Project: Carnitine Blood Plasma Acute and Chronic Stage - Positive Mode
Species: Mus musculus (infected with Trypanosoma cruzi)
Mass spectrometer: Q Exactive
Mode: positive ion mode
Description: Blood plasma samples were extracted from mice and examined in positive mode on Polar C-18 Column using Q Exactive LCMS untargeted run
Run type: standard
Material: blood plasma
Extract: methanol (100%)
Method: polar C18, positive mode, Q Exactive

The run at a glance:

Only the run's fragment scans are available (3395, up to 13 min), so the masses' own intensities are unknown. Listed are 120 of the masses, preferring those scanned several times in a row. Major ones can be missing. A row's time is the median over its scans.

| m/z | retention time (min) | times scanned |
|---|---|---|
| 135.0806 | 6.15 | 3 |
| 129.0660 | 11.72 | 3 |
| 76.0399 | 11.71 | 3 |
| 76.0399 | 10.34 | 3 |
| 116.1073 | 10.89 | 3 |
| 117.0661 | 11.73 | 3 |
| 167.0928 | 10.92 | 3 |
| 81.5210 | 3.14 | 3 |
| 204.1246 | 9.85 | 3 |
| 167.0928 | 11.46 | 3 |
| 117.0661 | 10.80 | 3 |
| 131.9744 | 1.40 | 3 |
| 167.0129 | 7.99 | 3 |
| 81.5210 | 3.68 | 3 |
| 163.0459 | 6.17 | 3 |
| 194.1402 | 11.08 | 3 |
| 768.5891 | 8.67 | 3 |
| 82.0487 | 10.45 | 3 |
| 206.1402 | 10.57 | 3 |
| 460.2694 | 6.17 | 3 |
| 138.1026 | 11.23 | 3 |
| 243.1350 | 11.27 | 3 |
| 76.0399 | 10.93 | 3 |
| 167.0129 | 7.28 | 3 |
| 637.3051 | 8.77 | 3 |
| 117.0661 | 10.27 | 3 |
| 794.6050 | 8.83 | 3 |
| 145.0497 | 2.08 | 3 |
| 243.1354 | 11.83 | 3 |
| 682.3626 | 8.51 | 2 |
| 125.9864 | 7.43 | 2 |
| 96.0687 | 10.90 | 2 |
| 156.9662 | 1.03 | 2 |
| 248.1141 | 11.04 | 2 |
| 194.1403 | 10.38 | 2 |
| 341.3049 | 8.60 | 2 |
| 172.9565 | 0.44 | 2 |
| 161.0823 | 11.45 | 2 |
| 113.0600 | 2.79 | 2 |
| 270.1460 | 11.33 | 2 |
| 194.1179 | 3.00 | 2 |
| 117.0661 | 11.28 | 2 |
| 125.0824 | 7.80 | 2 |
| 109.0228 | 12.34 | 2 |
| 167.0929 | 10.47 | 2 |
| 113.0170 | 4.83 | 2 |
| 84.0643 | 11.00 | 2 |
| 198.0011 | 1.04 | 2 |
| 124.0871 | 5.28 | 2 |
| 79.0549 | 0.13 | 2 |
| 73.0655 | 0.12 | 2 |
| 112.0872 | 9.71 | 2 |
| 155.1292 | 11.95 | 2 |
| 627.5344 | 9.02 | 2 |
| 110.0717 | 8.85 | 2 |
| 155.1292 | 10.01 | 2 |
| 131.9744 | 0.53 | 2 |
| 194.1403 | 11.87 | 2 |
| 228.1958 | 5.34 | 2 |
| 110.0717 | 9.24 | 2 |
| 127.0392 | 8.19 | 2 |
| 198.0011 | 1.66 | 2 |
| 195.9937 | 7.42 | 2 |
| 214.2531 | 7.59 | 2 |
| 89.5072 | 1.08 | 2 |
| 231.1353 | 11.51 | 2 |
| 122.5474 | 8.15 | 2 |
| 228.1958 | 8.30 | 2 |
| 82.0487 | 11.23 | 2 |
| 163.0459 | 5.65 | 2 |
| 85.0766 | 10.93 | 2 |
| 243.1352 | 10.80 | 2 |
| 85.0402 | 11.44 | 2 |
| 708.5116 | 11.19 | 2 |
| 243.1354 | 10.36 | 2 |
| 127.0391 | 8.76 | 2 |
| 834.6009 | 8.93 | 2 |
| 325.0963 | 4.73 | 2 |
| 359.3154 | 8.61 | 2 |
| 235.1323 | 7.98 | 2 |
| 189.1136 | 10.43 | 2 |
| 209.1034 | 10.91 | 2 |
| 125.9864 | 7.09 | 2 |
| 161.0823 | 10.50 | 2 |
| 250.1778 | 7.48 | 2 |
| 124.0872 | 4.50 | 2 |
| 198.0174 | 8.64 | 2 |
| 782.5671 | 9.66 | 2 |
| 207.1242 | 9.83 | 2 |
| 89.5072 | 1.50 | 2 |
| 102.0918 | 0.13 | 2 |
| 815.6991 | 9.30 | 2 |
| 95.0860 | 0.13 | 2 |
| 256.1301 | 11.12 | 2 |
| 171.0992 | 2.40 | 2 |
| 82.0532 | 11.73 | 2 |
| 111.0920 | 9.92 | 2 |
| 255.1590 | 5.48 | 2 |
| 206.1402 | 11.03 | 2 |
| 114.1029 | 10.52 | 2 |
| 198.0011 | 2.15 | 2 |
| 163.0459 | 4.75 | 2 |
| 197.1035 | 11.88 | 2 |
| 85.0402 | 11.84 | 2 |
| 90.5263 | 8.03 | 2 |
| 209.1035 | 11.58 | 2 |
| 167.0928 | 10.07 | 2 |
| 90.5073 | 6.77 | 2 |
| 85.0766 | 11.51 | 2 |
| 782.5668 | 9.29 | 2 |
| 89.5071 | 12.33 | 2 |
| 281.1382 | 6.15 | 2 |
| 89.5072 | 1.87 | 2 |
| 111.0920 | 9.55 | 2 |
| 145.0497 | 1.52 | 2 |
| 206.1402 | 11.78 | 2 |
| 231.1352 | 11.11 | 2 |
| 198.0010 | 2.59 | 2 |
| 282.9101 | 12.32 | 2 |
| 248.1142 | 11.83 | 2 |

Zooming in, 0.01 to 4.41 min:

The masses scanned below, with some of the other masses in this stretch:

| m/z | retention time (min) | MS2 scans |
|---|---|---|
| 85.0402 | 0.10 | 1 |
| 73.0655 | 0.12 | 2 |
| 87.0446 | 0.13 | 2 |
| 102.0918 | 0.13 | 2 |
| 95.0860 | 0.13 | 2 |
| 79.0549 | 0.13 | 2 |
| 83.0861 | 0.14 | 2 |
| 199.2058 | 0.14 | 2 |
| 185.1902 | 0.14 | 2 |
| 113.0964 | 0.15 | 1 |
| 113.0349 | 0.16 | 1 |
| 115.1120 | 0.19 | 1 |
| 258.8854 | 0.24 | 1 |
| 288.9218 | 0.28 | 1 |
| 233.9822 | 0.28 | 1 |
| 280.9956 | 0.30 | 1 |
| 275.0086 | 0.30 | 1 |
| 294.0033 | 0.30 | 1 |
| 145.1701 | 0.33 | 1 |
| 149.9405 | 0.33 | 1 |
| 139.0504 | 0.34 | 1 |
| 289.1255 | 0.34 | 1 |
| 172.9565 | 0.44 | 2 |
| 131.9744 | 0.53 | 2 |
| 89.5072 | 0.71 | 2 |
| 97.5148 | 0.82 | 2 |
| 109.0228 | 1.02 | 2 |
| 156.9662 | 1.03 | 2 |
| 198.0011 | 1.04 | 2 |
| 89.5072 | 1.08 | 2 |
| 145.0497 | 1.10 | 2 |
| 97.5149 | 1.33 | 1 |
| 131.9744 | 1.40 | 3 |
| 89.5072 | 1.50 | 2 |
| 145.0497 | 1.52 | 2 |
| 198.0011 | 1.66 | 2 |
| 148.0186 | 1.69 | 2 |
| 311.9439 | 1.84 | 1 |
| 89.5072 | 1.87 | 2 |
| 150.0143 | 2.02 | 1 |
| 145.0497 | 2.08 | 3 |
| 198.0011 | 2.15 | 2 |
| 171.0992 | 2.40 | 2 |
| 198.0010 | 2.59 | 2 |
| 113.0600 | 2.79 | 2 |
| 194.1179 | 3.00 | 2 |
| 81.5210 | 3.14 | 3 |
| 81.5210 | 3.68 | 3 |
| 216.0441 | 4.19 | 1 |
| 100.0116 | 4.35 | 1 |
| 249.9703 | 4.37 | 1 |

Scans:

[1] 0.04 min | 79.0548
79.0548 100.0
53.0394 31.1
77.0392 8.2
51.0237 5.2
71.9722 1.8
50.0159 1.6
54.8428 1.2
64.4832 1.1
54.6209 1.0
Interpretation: The ion is C6H7+.
Peaks:
- m/z 51.0237 C4H3+ (loss of C2H4)
- m/z 53.0394 C4H5+ (loss of C2H2)
- m/z 79.0548 precursor

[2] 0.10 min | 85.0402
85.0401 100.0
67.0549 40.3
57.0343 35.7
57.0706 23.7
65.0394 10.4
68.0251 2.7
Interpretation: Low-mass fragments fit 57.0343 C3H5O+. No formula scored well. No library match.

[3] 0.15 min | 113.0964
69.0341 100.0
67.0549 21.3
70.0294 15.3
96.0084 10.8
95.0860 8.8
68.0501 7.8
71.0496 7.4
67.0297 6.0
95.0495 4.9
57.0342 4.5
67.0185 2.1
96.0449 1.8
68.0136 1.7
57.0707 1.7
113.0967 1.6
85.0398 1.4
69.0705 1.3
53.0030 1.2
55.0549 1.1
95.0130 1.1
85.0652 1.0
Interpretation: Likely formula C7H12O ([M+H]+, ion C7H13O+).
Peaks:
- m/z 57.0342 C3H5O+ (loss of C4H8)
- m/z 67.0549 C5H7+ (loss of C2H6O)
- m/z 69.0341 C4H5O+ (loss of C3H8)
- m/z 71.0496 C4H7O+ (loss of C3H6)
- m/z 95.0860 C7H11+ (loss of H2O)
- m/z 113.0967 precursor
Possible structures for C7H12O [M+H]+ (probability):
- 26% 4-Heptenal, CCC=CCCC=O
- 7% 2-methylcyclohexanone, CC1CCCCC1=O
- 5% 1-Hepten-3-one, C=CC(=O)CCCC
- 3% 1,6-Heptadien-4-ol, C=CCC(O)CC=C
- 59% none of these

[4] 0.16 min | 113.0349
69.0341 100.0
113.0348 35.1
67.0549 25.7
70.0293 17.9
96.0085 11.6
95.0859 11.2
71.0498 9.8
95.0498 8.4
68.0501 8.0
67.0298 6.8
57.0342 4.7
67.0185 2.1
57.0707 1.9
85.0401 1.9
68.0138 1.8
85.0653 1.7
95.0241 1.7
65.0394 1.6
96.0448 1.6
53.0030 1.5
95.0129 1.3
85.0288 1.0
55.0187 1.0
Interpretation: [M+H]+ of C4H4N2O2; best candidate, uncertain: Uracil, O=c1cc[nH]c(=O)[nH]1.

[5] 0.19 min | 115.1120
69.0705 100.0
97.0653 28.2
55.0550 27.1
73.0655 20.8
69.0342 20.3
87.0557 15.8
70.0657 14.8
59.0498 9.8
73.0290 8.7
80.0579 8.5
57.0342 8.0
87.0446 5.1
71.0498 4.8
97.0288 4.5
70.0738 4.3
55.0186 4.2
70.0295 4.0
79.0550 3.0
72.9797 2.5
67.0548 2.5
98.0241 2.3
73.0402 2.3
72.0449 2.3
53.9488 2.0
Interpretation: Mass differences fit C3H6 to 73.0655, C2H6O to 69.0705. Low-mass fragments fit 73.0655 C4H9O+, 70.0657 C4H8N+, 69.0705 C5H9+, 59.0498 C3H7O+, 57.0342 C3H5O+, 55.0550 C4H7+. No formula scored well. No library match.

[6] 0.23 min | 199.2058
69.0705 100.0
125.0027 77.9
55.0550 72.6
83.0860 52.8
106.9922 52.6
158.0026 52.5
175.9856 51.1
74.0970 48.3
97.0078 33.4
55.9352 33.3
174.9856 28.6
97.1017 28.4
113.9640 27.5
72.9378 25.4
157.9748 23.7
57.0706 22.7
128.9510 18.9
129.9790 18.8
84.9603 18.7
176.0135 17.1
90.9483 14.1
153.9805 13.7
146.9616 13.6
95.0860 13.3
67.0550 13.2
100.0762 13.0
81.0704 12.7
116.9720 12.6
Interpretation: Likely formula C13H26O ([M+H]+, ion C13H27O+). Some main peaks are unassigned, so the spectrum may be mixed.

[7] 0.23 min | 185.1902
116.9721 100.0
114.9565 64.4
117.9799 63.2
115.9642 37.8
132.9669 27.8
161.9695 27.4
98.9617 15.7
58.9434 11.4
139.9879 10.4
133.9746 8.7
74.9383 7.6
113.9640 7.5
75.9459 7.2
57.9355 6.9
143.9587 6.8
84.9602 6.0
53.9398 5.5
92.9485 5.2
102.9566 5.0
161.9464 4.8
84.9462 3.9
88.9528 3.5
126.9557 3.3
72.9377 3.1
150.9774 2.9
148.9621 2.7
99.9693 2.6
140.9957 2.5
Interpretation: Reads as inorganic or metal-containing ion.

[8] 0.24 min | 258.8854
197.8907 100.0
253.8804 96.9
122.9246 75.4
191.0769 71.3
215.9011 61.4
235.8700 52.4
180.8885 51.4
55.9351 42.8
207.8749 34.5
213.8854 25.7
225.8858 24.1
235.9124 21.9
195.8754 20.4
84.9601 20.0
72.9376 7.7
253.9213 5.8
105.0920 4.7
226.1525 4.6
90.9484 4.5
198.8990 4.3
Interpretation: Reads as inorganic or metal-containing ion.

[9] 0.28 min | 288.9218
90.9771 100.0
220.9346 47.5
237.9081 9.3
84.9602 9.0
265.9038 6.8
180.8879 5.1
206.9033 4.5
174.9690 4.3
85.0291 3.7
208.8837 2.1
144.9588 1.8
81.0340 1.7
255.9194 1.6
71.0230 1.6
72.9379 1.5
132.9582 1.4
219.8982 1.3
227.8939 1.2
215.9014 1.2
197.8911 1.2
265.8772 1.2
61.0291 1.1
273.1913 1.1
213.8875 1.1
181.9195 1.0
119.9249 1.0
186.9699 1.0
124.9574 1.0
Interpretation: Reads as inorganic or metal-containing ion.

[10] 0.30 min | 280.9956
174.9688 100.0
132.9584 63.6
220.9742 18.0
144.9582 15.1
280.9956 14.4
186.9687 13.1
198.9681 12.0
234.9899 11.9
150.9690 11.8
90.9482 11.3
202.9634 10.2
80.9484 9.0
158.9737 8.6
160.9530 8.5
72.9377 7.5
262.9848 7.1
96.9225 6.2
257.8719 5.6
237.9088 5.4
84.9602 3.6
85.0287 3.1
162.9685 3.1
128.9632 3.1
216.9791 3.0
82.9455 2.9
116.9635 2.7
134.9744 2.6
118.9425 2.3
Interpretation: Reads as inorganic or metal-containing ion.

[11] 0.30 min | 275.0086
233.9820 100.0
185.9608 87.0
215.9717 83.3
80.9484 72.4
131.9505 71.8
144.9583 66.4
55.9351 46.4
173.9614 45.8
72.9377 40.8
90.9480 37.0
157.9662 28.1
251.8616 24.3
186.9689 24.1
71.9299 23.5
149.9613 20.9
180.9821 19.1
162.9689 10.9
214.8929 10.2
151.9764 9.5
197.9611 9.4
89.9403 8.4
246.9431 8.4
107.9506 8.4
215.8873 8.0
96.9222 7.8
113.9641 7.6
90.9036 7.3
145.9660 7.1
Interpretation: Reads as inorganic or metal-containing ion.

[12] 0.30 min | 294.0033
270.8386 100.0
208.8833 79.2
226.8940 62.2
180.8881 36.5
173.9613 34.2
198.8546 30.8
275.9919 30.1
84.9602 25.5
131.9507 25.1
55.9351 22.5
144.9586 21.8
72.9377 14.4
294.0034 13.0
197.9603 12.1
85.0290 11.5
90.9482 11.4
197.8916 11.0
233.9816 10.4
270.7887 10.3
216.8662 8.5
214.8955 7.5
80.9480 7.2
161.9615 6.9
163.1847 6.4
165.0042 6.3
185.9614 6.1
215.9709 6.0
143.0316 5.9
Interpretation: Reads as inorganic or metal-containing ion.

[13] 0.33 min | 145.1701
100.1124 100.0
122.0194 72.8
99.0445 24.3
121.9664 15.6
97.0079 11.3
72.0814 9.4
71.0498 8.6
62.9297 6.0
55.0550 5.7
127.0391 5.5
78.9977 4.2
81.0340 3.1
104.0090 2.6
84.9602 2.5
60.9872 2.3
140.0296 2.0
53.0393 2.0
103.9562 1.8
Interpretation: Likely formula C8H20N2 ([M+H]+, ion C8H21N2+). Some main peaks are unassigned, so the spectrum may be mixed.

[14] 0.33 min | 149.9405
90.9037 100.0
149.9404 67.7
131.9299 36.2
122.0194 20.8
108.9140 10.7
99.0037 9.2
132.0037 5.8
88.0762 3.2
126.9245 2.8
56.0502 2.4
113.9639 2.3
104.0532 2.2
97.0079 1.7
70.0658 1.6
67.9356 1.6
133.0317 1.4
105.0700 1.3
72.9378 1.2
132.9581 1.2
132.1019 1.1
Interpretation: Likely iron adduct ion: FeC2H5NOCl+.

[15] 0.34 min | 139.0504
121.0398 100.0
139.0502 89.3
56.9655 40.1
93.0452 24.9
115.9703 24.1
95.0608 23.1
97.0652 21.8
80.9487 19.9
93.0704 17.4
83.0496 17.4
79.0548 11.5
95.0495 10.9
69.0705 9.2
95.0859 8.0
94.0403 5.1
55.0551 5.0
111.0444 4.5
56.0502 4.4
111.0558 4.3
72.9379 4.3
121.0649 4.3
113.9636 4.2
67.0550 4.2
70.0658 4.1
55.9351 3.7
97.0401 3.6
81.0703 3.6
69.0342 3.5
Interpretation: [M+H]+ of C6H6N2O2; best candidate, uncertain: Urocanic acid, O=C(O)C=Cc1cnc[nH]1.
Peaks:
- m/z 55.0551 C4H7+ (loss of C2N2O2)
- m/z 56.0502 C3H6N+ (loss of C3HNO2)
- m/z 67.0550 C5H7+ (loss of CN2O2)
- m/z 83.0496 C5H7O+ (loss of CN2O)
- m/z 93.0452 C5H5N2+ (loss of CH2O2)
- m/z 95.0608 C5H7N2+ (loss of CO2)
- m/z 111.0558 C5H7N2O+ (loss of CO)
- m/z 121.0398 C6H5N2O+ (loss of H2O)
- m/z 139.0502 precursor
Possible structures for C6H6N2O2 [M+H]+ (probability):
- 59% Urocanic acid, O=C(O)C=Cc1cnc[nH]1
- 41% none of these

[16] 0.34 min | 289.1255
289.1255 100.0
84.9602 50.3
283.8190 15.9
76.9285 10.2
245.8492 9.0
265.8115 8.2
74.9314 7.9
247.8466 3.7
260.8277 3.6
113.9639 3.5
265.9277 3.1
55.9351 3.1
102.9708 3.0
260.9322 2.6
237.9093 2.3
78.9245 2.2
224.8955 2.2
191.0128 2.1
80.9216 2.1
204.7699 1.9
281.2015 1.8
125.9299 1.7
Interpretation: Ion formula probably C11H22NaO7+. This ion alone may not settle the call.

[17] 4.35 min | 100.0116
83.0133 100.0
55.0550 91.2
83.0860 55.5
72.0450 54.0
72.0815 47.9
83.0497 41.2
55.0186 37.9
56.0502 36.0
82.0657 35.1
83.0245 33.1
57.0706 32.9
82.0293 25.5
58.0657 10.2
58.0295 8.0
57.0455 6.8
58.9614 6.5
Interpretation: No formula scored well. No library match.

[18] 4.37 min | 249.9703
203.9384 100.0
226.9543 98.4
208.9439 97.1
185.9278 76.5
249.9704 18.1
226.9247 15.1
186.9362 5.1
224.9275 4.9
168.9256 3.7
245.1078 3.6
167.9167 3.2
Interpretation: Reads as inorganic or metal-containing ion.

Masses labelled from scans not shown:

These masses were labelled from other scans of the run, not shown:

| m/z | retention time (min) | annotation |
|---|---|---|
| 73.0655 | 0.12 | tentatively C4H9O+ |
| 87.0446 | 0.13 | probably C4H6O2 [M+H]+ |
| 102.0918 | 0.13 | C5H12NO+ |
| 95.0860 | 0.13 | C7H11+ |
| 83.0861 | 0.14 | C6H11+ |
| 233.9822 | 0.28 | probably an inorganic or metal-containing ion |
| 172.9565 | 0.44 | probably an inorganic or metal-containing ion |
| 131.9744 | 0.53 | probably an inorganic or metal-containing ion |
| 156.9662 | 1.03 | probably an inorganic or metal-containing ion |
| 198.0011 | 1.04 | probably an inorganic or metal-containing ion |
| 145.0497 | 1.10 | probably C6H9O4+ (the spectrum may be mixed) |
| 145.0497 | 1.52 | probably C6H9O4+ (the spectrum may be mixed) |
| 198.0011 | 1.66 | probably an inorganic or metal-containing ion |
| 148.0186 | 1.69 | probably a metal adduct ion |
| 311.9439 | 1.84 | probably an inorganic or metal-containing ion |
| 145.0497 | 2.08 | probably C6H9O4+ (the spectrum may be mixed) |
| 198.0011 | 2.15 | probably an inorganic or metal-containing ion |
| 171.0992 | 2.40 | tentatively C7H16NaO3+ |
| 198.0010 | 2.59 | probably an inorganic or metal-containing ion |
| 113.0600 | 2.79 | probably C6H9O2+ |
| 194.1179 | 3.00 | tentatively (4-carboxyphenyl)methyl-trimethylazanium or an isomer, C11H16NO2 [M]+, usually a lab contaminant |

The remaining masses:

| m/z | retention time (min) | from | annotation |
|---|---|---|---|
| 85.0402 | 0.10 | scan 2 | unlabelled |
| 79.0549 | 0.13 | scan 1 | C6H7+ |
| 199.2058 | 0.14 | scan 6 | probably C13H26O [M+H]+ (the spectrum may be mixed) |
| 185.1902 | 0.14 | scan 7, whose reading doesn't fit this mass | unlabelled |
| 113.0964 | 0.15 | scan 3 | probably C7H12O [M+H]+ |
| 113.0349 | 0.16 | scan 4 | tentatively Uracil, C4H4N2O2 [M+H]+ |
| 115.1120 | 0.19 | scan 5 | unlabelled |
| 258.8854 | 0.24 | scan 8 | probably an inorganic or metal-containing ion |
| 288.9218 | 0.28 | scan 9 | probably an inorganic or metal-containing ion |
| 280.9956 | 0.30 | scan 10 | probably an inorganic or metal-containing ion |
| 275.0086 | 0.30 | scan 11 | probably an inorganic or metal-containing ion |
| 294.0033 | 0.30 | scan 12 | probably an inorganic or metal-containing ion |
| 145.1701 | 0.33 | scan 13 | probably C8H20N2 [M+H]+ (the spectrum may be mixed) |
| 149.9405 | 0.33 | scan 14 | probably an iron adduct ion |
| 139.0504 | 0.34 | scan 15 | tentatively Urocanic acid, C6H6N2O2 [M+H]+ |
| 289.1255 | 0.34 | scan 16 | tentatively C11H22NaO7+ |
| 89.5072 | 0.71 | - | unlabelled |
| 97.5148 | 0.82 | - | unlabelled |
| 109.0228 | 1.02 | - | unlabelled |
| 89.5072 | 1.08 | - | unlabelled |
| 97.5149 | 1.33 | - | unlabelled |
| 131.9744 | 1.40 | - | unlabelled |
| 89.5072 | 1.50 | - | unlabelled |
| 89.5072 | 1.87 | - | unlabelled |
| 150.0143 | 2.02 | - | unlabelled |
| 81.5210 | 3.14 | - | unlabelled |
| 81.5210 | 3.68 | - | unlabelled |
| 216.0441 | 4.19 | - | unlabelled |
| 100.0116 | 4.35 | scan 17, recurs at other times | unlabelled (perhaps background, or a peak's tail) |
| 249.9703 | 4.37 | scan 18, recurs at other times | probably an inorganic or metal-containing ion (perhaps background, or a peak's tail) |